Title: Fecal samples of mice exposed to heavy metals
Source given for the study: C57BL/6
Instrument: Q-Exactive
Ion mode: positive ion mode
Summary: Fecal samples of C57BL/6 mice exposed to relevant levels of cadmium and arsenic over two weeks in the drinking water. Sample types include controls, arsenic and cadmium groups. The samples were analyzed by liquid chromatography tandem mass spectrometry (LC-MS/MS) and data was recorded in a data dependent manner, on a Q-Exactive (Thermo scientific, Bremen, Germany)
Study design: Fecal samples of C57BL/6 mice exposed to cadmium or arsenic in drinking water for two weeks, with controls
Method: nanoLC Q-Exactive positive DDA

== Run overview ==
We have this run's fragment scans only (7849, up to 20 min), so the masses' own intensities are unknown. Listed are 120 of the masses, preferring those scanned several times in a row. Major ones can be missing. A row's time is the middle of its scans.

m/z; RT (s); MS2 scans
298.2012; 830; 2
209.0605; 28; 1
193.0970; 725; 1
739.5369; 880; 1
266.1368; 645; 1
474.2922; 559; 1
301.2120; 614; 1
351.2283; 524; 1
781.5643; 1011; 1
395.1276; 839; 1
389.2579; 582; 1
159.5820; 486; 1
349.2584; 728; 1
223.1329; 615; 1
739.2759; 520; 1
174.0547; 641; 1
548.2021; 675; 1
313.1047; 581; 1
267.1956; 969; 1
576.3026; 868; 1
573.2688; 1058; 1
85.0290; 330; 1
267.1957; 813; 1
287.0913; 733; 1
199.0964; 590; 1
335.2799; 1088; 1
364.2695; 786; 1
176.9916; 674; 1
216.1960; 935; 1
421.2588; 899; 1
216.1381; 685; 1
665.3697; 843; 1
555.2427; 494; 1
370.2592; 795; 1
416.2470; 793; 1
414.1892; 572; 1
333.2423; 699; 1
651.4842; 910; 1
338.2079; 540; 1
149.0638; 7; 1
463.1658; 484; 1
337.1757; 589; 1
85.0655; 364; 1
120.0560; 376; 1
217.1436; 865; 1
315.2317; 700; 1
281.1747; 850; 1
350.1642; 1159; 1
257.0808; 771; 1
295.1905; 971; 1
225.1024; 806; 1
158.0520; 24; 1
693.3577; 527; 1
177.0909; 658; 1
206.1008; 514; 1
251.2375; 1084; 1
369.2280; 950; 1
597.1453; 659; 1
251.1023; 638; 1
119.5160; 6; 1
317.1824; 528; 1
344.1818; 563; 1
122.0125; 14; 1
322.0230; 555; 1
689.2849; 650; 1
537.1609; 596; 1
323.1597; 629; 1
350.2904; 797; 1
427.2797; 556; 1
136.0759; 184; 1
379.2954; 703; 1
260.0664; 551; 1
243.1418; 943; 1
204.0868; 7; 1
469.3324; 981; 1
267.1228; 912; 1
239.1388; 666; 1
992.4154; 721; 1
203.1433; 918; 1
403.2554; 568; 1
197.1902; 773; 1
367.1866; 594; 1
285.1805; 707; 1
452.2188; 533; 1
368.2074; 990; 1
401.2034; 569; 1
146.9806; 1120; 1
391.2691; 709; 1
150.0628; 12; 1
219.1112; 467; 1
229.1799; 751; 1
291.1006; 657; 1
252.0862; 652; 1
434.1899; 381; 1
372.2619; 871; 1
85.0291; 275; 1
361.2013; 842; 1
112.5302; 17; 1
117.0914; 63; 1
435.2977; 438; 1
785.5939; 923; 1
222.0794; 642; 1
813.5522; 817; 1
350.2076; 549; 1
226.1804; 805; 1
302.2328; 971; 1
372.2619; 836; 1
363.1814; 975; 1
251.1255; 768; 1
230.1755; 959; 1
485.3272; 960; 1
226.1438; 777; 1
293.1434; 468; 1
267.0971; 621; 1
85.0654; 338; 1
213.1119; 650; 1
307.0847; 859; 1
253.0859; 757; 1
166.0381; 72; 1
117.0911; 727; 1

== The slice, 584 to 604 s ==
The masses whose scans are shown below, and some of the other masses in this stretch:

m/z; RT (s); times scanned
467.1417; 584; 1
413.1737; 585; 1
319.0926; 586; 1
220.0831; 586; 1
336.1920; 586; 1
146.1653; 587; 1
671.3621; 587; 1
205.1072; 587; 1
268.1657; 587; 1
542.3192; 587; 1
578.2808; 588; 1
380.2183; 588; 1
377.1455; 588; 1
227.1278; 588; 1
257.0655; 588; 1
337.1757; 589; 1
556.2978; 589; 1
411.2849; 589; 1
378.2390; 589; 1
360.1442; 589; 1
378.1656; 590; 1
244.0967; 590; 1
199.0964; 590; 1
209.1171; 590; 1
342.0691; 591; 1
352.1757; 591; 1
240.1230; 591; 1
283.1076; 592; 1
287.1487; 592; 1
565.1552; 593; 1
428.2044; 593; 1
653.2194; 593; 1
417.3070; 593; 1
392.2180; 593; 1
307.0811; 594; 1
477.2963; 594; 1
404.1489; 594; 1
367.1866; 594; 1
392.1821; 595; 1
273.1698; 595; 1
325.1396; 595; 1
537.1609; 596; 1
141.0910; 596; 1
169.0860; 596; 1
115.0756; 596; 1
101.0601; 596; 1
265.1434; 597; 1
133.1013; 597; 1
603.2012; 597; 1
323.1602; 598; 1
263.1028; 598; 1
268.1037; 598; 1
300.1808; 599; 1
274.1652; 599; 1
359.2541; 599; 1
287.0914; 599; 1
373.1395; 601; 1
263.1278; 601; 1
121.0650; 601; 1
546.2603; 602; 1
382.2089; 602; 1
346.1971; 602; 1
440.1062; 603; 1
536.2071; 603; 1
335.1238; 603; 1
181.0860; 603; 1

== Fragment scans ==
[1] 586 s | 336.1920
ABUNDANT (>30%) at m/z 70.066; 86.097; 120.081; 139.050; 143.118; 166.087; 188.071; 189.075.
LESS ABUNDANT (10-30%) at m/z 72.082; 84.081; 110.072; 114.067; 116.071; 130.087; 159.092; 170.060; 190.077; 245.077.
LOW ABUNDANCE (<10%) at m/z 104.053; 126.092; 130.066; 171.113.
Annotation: C17H26N3O4+; most likely C17H25N3O4 as [M+H]+. No structure assigned. Confidence 0.97.
Peak formulas, by exact mass:
- 188.071: C11H10NO2+
- 171.113: C8H15N2O2+
- 170.060: C11H8NO+
- 166.087: C9H12NO2+
- 159.092: C10H11N2+
- 143.118: C7H15N2O+
- 139.050: C6H7N2O2+
- 130.087: C6H12NO2+
- 130.066: C9H8N+
- 126.092: C7H12NO+
- 120.081: C8H10N+
- 116.071: C5H10NO2+
- 114.067: C4H8N3O+
- 110.072: C5H8N3+
- 86.097: C5H12N+
- 84.081: C5H10N+
- 72.082: C4H10N+
- 70.066: C4H8N+

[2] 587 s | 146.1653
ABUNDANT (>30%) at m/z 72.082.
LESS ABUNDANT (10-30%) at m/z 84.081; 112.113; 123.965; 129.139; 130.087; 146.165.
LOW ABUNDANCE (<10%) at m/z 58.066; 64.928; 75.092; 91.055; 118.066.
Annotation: Putatively spermidine (C7H19N3, [M+H]+): NCCCCNCCCN No standard was run, so an isomer is possible.
Peak formulas, by exact mass:
- 146.165: precursor
- 129.139: C7H17N2+ loss of NH3
- 75.092: C3H11N2+ loss of C4H9N
- 72.082: C4H10N+ (*CCCCN)
- 58.066: C3H8N+ loss of C4H12N2

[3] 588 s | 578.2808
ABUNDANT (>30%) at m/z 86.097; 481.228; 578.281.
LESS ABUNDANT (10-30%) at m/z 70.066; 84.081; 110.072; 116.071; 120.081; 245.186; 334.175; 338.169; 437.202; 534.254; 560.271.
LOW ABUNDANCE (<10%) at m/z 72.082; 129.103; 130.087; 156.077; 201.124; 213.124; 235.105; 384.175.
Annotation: C25H41N5NaO9+; most likely C25H41N5O9 as [M+Na]+. No structure assigned. Confidence 0.87.
Peak formulas, by exact mass:
- 578.281: precursor
- 560.271: C25H39N5NaO8+ loss of H2O
- 534.254: C23H37N5NaO8+ loss of C2H4O
- 481.228: C20H34N4NaO8+ loss of C5H7NO
- 437.202: C18H30N4NaO7+
- 245.186: C12H25N2O3+
- 235.105: C7H15N4O5+
- 213.124: C10H17N2O3+
- 201.124: C9H17N2O3+
- 156.077: C6H10N3O2+
- 130.087: C6H12NO2+
- 129.103: C6H13N2O+
- 120.081: C8H10N+
- 116.071: C5H10NO2+
- 110.072: C5H8N3+
- 86.097: C5H12N+
- 84.081: C5H10N+
- 72.082: C4H10N+
- 70.066: C4H8N+

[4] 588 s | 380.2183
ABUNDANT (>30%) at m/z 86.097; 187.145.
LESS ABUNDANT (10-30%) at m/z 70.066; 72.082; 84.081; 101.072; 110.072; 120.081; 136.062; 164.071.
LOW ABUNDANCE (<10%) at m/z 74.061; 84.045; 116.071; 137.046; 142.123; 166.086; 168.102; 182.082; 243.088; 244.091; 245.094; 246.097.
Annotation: [M+H]+ of C19H29N3O5; a weak lead is Thr-Leu-Phe, CC(C)CC(NC(=O)C(N)C(C)O)C(=O)NC(Cc1ccccc1)C(=O)O or something close to it. Confidence 0.51.
Peak formulas, by exact mass:
- 187.145: C9H19N2O2+
- 182.082: C9H12NO3+
- 168.102: C9H14NO2+
- 166.086: C9H12NO2+
- 164.071: C9H10NO2+
- 142.123: C8H16NO+
- 120.081: C8H10N+
- 116.071: C5H10NO2+
- 110.072: C5H8N3+
- 101.072: C4H9N2O+
- 86.097: C5H12N+
- 84.081: C5H10N+
- 84.045: C4H6NO+
- 74.061: C3H8NO+
- 72.082: C4H10N+
- 70.066: C4H8N+

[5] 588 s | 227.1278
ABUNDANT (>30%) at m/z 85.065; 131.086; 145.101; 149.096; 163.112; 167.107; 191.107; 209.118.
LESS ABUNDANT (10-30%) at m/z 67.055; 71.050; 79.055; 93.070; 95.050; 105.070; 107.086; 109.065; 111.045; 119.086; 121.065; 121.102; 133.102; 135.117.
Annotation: [M+H]+ of C12H18O4; probably 12-hydroxyjasmonic acid, O=C(O)CC1CCC(=O)C1CC=CCCO or a near isomer. Confidence 0.82.
Peak formulas, by exact mass:
- 209.118: C12H17O3+ loss of H2O
- 191.107: C12H15O2+ loss of 2 H2O
- 167.107: C10H15O2+ loss of C2H4O2
- 163.112: C11H15O+ loss of CH2O2 + H2O
- 149.096: C10H13O+ loss of C2H6O3
- 145.101: C11H13+
- 135.117: C10H15+ loss of C2H4O4
- 133.102: C10H13+ loss of C2H6O4
- 131.086: C10H11+
- 121.102: C9H13+
- 121.065: C8H9O+
- 119.086: C9H11+
- 111.045: C6H7O2+
- 109.065: C7H9O+
- 107.086: C8H11+
- 105.070: C8H9+
- 95.050: C6H7O+
- 93.070: C7H9+
- 85.065: C5H9O+
- 79.055: C6H7+
- 71.050: C4H7O+
- 67.055: C5H7+
Structure candidates for C12H18O4 [M+H]+, most likely first:
- 12-hydroxyjasmonic acid, O=C(O)CC1CCC(=O)C1CC=CCCO: 44%
- 5-[2-(5-acetyloxolan-2-yl)ethyl]oxolan-2-one, CC(=O)C1CCC(CCC2CCC(=O)O2)O1: 3%
- none of these: 53%

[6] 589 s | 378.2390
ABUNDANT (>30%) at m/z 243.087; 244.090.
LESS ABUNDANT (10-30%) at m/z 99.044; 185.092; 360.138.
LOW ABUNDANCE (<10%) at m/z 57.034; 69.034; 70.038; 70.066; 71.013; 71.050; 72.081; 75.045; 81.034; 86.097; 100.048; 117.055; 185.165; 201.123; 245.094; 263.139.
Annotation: Composition C20H32N3O4+; not identified further. Some main peaks are unassigned, so the spectrum may be mixed.

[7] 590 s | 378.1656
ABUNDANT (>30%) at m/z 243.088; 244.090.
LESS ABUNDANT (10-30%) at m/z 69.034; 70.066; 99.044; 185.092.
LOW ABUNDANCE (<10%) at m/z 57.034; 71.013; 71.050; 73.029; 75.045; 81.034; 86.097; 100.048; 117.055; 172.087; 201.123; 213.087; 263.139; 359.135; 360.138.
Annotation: [M+H]+ of C18H23N3O6; a weak lead is Asp-Phe-Pro, NC(CC(=O)O)C(=O)NC(Cc1ccccc1)C(=O)N1CCCC1C(=O)O or something close to it. A better scan would help confirm this. Confidence 0.56.
Peak formulas, by exact mass:
- 243.088: C11H15O6+
- 201.123: C9H17N2O3+
- 185.092: C8H13N2O3+
- 117.055: C5H9O3+
- 99.044: C5H7O2+
- 86.097: C5H12N+
- 81.034: C5H5O+
- 71.050: C4H7O+
- 70.066: C4H8N+
- 69.034: C4H5O+
- 57.034: C3H5O+

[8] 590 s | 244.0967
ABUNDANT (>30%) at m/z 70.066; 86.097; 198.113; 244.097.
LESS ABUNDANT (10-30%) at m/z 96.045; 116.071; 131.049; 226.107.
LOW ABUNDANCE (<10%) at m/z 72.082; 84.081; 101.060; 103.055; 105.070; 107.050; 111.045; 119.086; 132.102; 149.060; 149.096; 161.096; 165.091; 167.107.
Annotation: Tentative composition C14H14NO3+. Possibly formed in the source.

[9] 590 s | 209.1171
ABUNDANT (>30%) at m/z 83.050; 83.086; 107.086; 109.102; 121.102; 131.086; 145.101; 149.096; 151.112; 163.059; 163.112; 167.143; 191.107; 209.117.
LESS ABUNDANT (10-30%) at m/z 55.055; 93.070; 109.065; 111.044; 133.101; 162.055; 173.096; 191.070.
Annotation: Composition C12H17O3+; not identified further. Confidence 0.96.
Peak formulas, by exact mass:
- 209.117: precursor
- 191.107: C12H15O2+ loss of H2O
- 173.096: C12H13O+ loss of 2 H2O
- 163.112: C11H15O+ loss of CH2O2
- 151.112: C10H15O+ loss of C2H2O2
- 149.096: C10H13O+ loss of C2H4O2
- 145.101: C11H13+ loss of CH2O2 + H2O
- 133.101: C10H13+ loss of C2H4O3
- 131.086: C10H11+ loss of C2H6O3
- 121.102: C9H13+ loss of C3H4O3
- 111.044: C6H7O2+ loss of C6H10O
- 109.102: C8H13+
- 109.065: C7H9O+
- 107.086: C8H11+
- 93.070: C7H9+
- 83.086: C6H11+
- 83.050: C5H7O+
- 55.055: C4H7+

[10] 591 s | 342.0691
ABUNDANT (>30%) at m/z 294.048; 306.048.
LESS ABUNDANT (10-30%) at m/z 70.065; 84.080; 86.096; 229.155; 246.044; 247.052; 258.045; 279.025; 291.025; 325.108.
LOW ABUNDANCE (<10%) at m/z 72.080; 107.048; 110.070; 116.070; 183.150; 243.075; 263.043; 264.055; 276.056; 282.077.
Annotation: Neutral losses: 2 H2O to 306.048. Small ions: 72.080 C4H10N+, 70.065 C4H8N+. Often a marker: 70.065 (proline immonium); isomers are possible. Ranked ion formulas (unconfirmed): C17H10F2N3O3+, score 0.72; C11H20NO7S2+, score 0.12. If right, neutral C17H9F2N3O3, [M+H]+. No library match.

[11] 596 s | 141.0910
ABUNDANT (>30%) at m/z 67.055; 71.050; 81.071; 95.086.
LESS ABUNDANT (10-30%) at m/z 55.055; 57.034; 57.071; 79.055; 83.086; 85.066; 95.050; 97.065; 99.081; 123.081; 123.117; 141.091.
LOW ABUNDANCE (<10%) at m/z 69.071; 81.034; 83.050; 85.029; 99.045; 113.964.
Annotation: Composition C8H13O2+; not identified further. Confidence 1.00.
Peak formulas, by exact mass:
- 141.091: precursor
- 123.081: C8H11O+ loss of H2O
- 99.081: C6H11O+ loss of C2H2O
- 99.045: C5H7O2+ loss of C3H6
- 97.065: C6H9O+ loss of C2H4O
- 95.086: C7H11+ loss of CH2O2
- 95.050: C6H7O+ loss of C2H6O
- 85.066: C5H9O+ loss of C3H4O
- 85.029: C4H5O2+ loss of C4H8
- 83.086: C6H11+ loss of C2H2O2
- 83.050: C5H7O+ loss of C3H6O
- 81.071: C6H9+ loss of C2H4O2
- 81.034: C5H5O+ loss of C3H8O
- 79.055: C6H7+ loss of C2H6O2
- 71.050: C4H7O+ loss of C4H6O
- 69.071: C5H9+ loss of C3H4O2
- 67.055: C5H7+ loss of C3H6O2
- 57.071: C4H9+ loss of C4H4O2
- 57.034: C3H5O+ loss of C5H8O
- 55.055: C4H7+ loss of C4H6O2
Structure candidates for C8H14O3 [M+H-H2O]+, most likely first:
- 4-keto-n-caprylic acid, CCCCC(=O)CCC(=O)O: 10%
- none of these: 90%

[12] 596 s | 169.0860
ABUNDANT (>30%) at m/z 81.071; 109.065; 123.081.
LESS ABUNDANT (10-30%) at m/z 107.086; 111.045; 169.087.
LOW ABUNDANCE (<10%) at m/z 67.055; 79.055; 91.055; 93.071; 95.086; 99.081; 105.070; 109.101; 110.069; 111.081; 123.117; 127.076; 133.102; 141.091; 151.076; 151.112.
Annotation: Composition C9H13O3+; not identified further. Confidence 1.00.
Peak formulas, by exact mass:
- 169.087: precursor
- 127.076: C7H11O2+ loss of C2H2O
- 123.081: C8H11O+ loss of CH2O2
- 111.045: C6H7O2+ loss of C3H6O
- 109.065: C7H9O+ loss of C2H4O2
- 107.086: C8H11+ loss of CH2O3
- 95.086: C7H11+ loss of C2H2O3
- 93.071: C7H9+ loss of C2H4O3
- 81.071: C6H9+ loss of C3H4O3
- 79.055: C6H7+ loss of C3H6O3

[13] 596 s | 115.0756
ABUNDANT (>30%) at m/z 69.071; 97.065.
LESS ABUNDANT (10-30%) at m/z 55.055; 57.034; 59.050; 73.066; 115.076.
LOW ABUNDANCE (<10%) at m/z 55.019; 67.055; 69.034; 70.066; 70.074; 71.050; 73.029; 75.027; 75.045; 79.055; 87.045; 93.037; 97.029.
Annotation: C6H11O2+; most likely C6H10O2 as [M+H]+. No structure assigned. Confidence 0.99.
Peak formulas, by exact mass:
- 115.076: precursor
- 97.065: C6H9O+ loss of H2O
- 75.045: C3H7O2+ loss of C3H4
- 73.066: C4H9O+ loss of C2H2O
- 69.071: C5H9+ loss of CH2O2
- 69.034: C4H5O+ loss of C2H6O
- 59.050: C3H7O+ loss of C3H4O
- 57.034: C3H5O+ loss of C3H6O
- 55.055: C4H7+ loss of C2H4O2

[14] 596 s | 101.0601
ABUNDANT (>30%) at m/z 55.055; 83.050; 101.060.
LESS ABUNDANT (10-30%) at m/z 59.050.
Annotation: C5H9O2+; most likely C5H8O2 as [M+H]+. No structure assigned. Confidence 0.96.
Peak formulas, by exact mass:
- 101.060: precursor
- 83.050: C5H7O+ loss of H2O
- 59.050: C3H7O+ loss of C2H2O
- 55.055: C4H7+ loss of CH2O2
Structure candidates for C5H8O2 [M+H]+, most likely first:
- 5-valerolactone, O=C1CCCCO1: 47%
- pent-2-enoic acid, CCC=CC(=O)O: 9%
- 4-ethyloxetan-2-one, CCC1CC(=O)O1: 5%
- none of these: 39%

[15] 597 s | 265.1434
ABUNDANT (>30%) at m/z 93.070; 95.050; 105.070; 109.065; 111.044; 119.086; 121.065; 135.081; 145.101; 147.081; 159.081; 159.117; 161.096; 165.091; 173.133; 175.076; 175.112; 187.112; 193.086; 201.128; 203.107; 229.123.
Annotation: Composition C15H21O4+; not identified further. Confidence 1.00.
Peak formulas, by exact mass:
- 229.123: C15H17O2+ loss of 2 H2O
- 203.107: C13H15O2+ loss of C2H6O2
- 201.128: C14H17O+ loss of CH2O2 + H2O
- 193.086: C11H13O3+ loss of C4H8O
- 187.112: C13H15O+ loss of C2H6O3
- 175.112: C12H15O+ loss of C3H6O3
- 175.076: C11H11O2+ loss of C4H10O2
- 173.133: C13H17+ loss of C2H4O4
- 165.091: C10H13O2+
- 161.096: C11H13O+
- 159.117: C12H15+
- 159.081: C11H11O+
- 147.081: C10H11O+
- 145.101: C11H13+
- 135.081: C9H11O+
- 121.065: C8H9O+
- 119.086: C9H11+
- 111.044: C6H7O2+
- 109.065: C7H9O+
- 105.070: C8H9+
- 95.050: C6H7O+
- 93.070: C7H9+

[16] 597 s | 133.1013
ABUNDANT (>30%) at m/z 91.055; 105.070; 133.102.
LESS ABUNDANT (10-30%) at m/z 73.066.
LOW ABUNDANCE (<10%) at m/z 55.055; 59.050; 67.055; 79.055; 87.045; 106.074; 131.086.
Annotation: Composition C10H13+; not identified further. Confidence 1.00.
Peak formulas, by exact mass:
- 133.102: precursor
- 105.070: C8H9+ loss of C2H4
- 91.055: C7H7+ loss of C3H6
- 55.055: C4H7+ loss of C6H6

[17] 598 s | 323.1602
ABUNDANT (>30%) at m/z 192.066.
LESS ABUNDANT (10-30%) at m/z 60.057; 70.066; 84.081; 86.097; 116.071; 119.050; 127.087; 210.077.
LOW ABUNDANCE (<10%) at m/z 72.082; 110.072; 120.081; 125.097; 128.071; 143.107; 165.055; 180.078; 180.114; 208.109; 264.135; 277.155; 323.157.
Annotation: C16H23N2O5+; most likely C16H22N2O5 as [M+H]+. No structure assigned. Confidence 0.97. Likely class: Carboxylic acids and derivatives.
Peak formulas, by exact mass:
- 277.155: C15H21N2O3+ loss of CH2O2
- 210.077: C10H12NO4+
- 192.066: C10H10NO3+
- 143.107: C8H15O2+
- 128.071: C6H10NO2+
- 127.087: C6H11N2O+
- 125.097: C8H13O+
- 120.081: C8H10N+
- 119.050: C8H7O+
- 116.071: C5H10NO2+
- 86.097: C5H12N+
- 84.081: C5H10N+
- 72.082: C4H10N+
- 70.066: C4H8N+

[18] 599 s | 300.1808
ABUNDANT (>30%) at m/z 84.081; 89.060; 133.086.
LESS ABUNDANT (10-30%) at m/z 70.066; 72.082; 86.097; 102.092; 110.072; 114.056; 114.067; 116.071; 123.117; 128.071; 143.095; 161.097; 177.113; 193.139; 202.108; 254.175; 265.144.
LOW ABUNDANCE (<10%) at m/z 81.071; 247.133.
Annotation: Composition C15H26NO5+; not identified further. Confidence 1.00.
Peak formulas, by exact mass:
- 265.144: C15H21O4+ loss of H2O + NH3
- 254.175: C14H24NO3+ loss of CH2O2
- 247.133: C15H19O3+ loss of 2 H2O + NH3
- 202.108: C9H16NO4+ loss of C6H10O
- 177.113: C8H17O4+
- 161.097: C11H13O+
- 133.086: C6H13O3+
- 123.117: C9H15+
- 89.060: C4H9O2+
- 81.071: C6H9+

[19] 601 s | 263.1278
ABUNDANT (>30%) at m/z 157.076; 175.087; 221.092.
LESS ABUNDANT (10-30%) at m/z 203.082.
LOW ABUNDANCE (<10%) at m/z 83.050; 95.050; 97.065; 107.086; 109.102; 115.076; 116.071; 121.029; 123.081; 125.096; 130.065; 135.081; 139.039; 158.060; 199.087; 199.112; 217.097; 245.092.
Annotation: Tentative composition C15H19O4+. The call may need more than this one scan. Some main peaks are unassigned, so the spectrum may be mixed.

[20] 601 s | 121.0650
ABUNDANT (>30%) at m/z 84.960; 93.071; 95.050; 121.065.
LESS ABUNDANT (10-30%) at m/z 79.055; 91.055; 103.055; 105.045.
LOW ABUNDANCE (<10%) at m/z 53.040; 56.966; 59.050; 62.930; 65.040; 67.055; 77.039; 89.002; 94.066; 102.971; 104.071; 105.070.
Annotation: Composition C8H9O+; not identified further. Confidence 1.00.
Peak formulas, by exact mass:
- 121.065: precursor
- 103.055: C8H7+ loss of H2O
- 95.050: C6H7O+ loss of C2H2
- 93.071: C7H9+ loss of CO
- 91.055: C7H7+ loss of CH2O
- 79.055: C6H7+ loss of C2H2O
- 77.039: C6H5+ loss of C2H4O
- 53.040: C4H5+ loss of C4H4O

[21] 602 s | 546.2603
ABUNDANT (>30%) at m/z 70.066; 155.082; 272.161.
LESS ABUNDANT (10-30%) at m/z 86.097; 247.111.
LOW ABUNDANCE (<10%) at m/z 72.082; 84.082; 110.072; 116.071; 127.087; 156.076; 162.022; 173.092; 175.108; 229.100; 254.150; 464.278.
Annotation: Small ions: 86.097 C5H12N+, 70.066 C4H8N+. Often a marker: 70.066 (proline immonium); isomers are possible. No formula scored well. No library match.

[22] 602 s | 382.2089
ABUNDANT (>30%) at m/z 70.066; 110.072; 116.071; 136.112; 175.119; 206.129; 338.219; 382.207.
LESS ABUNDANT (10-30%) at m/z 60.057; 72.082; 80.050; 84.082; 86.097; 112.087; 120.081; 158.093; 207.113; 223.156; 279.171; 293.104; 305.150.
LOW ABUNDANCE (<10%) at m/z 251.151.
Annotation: Neutral losses: CO2 to 338.219. Small ions: 158.093 C6H12N3O2+, 136.112 C9H14N+, 120.081 C8H10N+, 116.071 C5H10NO2+, 86.097 C5H12N+, 84.082 C5H10N+, 80.050 C5H6N+, 72.082 C4H10N+, 70.066 C4H8N+. Often a marker: 86.097 (leucine or isoleucine immonium), 84.082 (lysine or pipecolate immonium), 70.066 (proline immonium); isomers are possible. Ranked ion formulas (unconfirmed): C17H28N5O5+, score 0.26. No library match.

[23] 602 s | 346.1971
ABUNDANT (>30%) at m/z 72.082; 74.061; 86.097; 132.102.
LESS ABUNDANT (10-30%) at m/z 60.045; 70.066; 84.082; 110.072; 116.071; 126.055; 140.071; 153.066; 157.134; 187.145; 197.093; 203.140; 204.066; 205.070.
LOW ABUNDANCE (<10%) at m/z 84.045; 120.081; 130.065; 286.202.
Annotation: Tentative composition C15H28N3O6+. Confidence 0.58.
Peak formulas, by exact mass:
- 203.140: C9H19N2O3+
- 197.093: C9H13N2O3+
- 187.145: C9H19N2O2+
- 157.134: C8H17N2O+
- 153.066: C7H9N2O2+
- 140.071: C7H10NO2+
- 132.102: C6H14NO2+
- 130.065: C9H8N+
- 126.055: C6H8NO2+
- 120.081: C8H10N+
- 116.071: C5H10NO2+
- 110.072: C5H8N3+
- 86.097: C5H12N+
- 84.082: C5H10N+
- 84.045: C4H6NO+
- 74.061: C3H8NO+
- 72.082: C4H10N+
- 70.066: C4H8N+
- 60.045: C2H6NO+
Structure candidates for C15H27N3O6 [M+H]+, most likely first:
- CC(C)CC(NC(=O)C(C)NC(=O)C(C)NC(=O)C(C)O)C(=O)O (in silico): 5%
- Val-Asp-Ile, CCC(C)C(NC(=O)C(CC(=O)O)NC(=O)C(N)C(C)C)C(=O)O: 5%
- none of these: 90%

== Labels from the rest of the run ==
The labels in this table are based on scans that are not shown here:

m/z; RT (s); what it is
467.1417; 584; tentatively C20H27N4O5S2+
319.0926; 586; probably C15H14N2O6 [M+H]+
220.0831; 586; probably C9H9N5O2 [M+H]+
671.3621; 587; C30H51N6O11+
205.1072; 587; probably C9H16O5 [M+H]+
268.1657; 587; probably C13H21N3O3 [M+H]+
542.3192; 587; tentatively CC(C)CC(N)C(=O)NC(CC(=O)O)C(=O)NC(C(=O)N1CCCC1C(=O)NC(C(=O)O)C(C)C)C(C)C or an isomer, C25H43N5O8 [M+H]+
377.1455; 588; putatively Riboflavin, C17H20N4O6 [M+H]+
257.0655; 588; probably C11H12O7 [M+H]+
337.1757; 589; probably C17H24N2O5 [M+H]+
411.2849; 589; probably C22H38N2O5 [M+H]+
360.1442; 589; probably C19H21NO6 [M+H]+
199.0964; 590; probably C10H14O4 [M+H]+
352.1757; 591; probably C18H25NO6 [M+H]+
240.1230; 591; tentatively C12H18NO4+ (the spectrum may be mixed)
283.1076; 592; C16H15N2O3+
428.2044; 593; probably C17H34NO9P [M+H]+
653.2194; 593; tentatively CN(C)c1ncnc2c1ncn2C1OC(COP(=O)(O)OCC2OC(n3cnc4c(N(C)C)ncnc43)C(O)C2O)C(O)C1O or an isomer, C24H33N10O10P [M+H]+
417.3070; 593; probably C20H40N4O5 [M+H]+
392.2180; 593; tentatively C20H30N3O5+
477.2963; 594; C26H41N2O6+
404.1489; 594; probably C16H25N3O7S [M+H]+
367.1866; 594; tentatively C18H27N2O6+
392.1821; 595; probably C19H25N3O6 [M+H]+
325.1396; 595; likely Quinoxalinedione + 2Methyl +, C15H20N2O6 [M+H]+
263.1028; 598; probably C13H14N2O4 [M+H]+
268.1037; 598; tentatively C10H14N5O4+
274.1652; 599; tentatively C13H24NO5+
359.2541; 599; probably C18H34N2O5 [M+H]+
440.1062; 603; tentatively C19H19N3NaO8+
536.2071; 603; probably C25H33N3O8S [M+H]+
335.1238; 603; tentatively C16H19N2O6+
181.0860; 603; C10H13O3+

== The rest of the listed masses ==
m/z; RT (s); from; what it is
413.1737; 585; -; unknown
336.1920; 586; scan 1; probably C17H25N3O4 [M+H]+
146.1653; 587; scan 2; putatively spermidine, C7H19N3 [M+H]+
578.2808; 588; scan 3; probably C25H41N5O9 [M+Na]+
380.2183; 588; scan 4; tentatively Thr-Leu-Phe or an isomer, C19H29N3O5 [M+H]+
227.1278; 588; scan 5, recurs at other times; likely 12-hydroxyjasmonic acid or an isomer, C12H18O4 [M+H]+ (perhaps background, or a peak's tail)
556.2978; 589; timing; probably [M+H]+ of the molecule that gives 578.2808 (C25H41N5O9)
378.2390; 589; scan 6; probably C20H32N3O4+ (the spectrum may be mixed)
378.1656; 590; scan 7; tentatively Asp-Phe-Pro or an isomer, C18H23N3O6 [M+H]+
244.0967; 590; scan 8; tentatively C14H14NO3+
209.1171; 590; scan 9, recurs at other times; C12H17O3+ (perhaps background, or a peak's tail)
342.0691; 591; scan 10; unknown
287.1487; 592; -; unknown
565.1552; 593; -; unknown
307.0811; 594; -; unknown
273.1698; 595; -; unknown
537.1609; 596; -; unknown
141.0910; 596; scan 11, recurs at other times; C8H13O2+ (perhaps background, or a peak's tail)
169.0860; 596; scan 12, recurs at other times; C9H13O3+ (perhaps background, or a peak's tail)
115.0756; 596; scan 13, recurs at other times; probably C6H10O2 [M+H]+ (perhaps background, or a peak's tail)
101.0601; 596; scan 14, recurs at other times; probably C5H8O2 [M+H]+ (perhaps background, or a peak's tail)
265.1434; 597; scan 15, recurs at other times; C15H21O4+ (perhaps background, or a peak's tail)
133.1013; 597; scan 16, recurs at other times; C10H13+ (perhaps background, or a peak's tail)
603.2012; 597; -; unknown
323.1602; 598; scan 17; probably C16H22N2O5 [M+H]+
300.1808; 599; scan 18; C15H26NO5+
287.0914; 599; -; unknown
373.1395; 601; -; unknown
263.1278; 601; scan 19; tentatively C15H19O4+ (the spectrum may be mixed)
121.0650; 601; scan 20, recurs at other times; C8H9O+ (perhaps background, or a peak's tail)
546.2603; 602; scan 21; unknown
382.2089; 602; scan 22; unknown
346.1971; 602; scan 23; tentatively C15H28N3O6+

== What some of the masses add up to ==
- At 588 s, 2 masses probably come from one molecule, C25H41N5O9: 578.2808 [M+Na]+ and 556.2978 [M+H]+.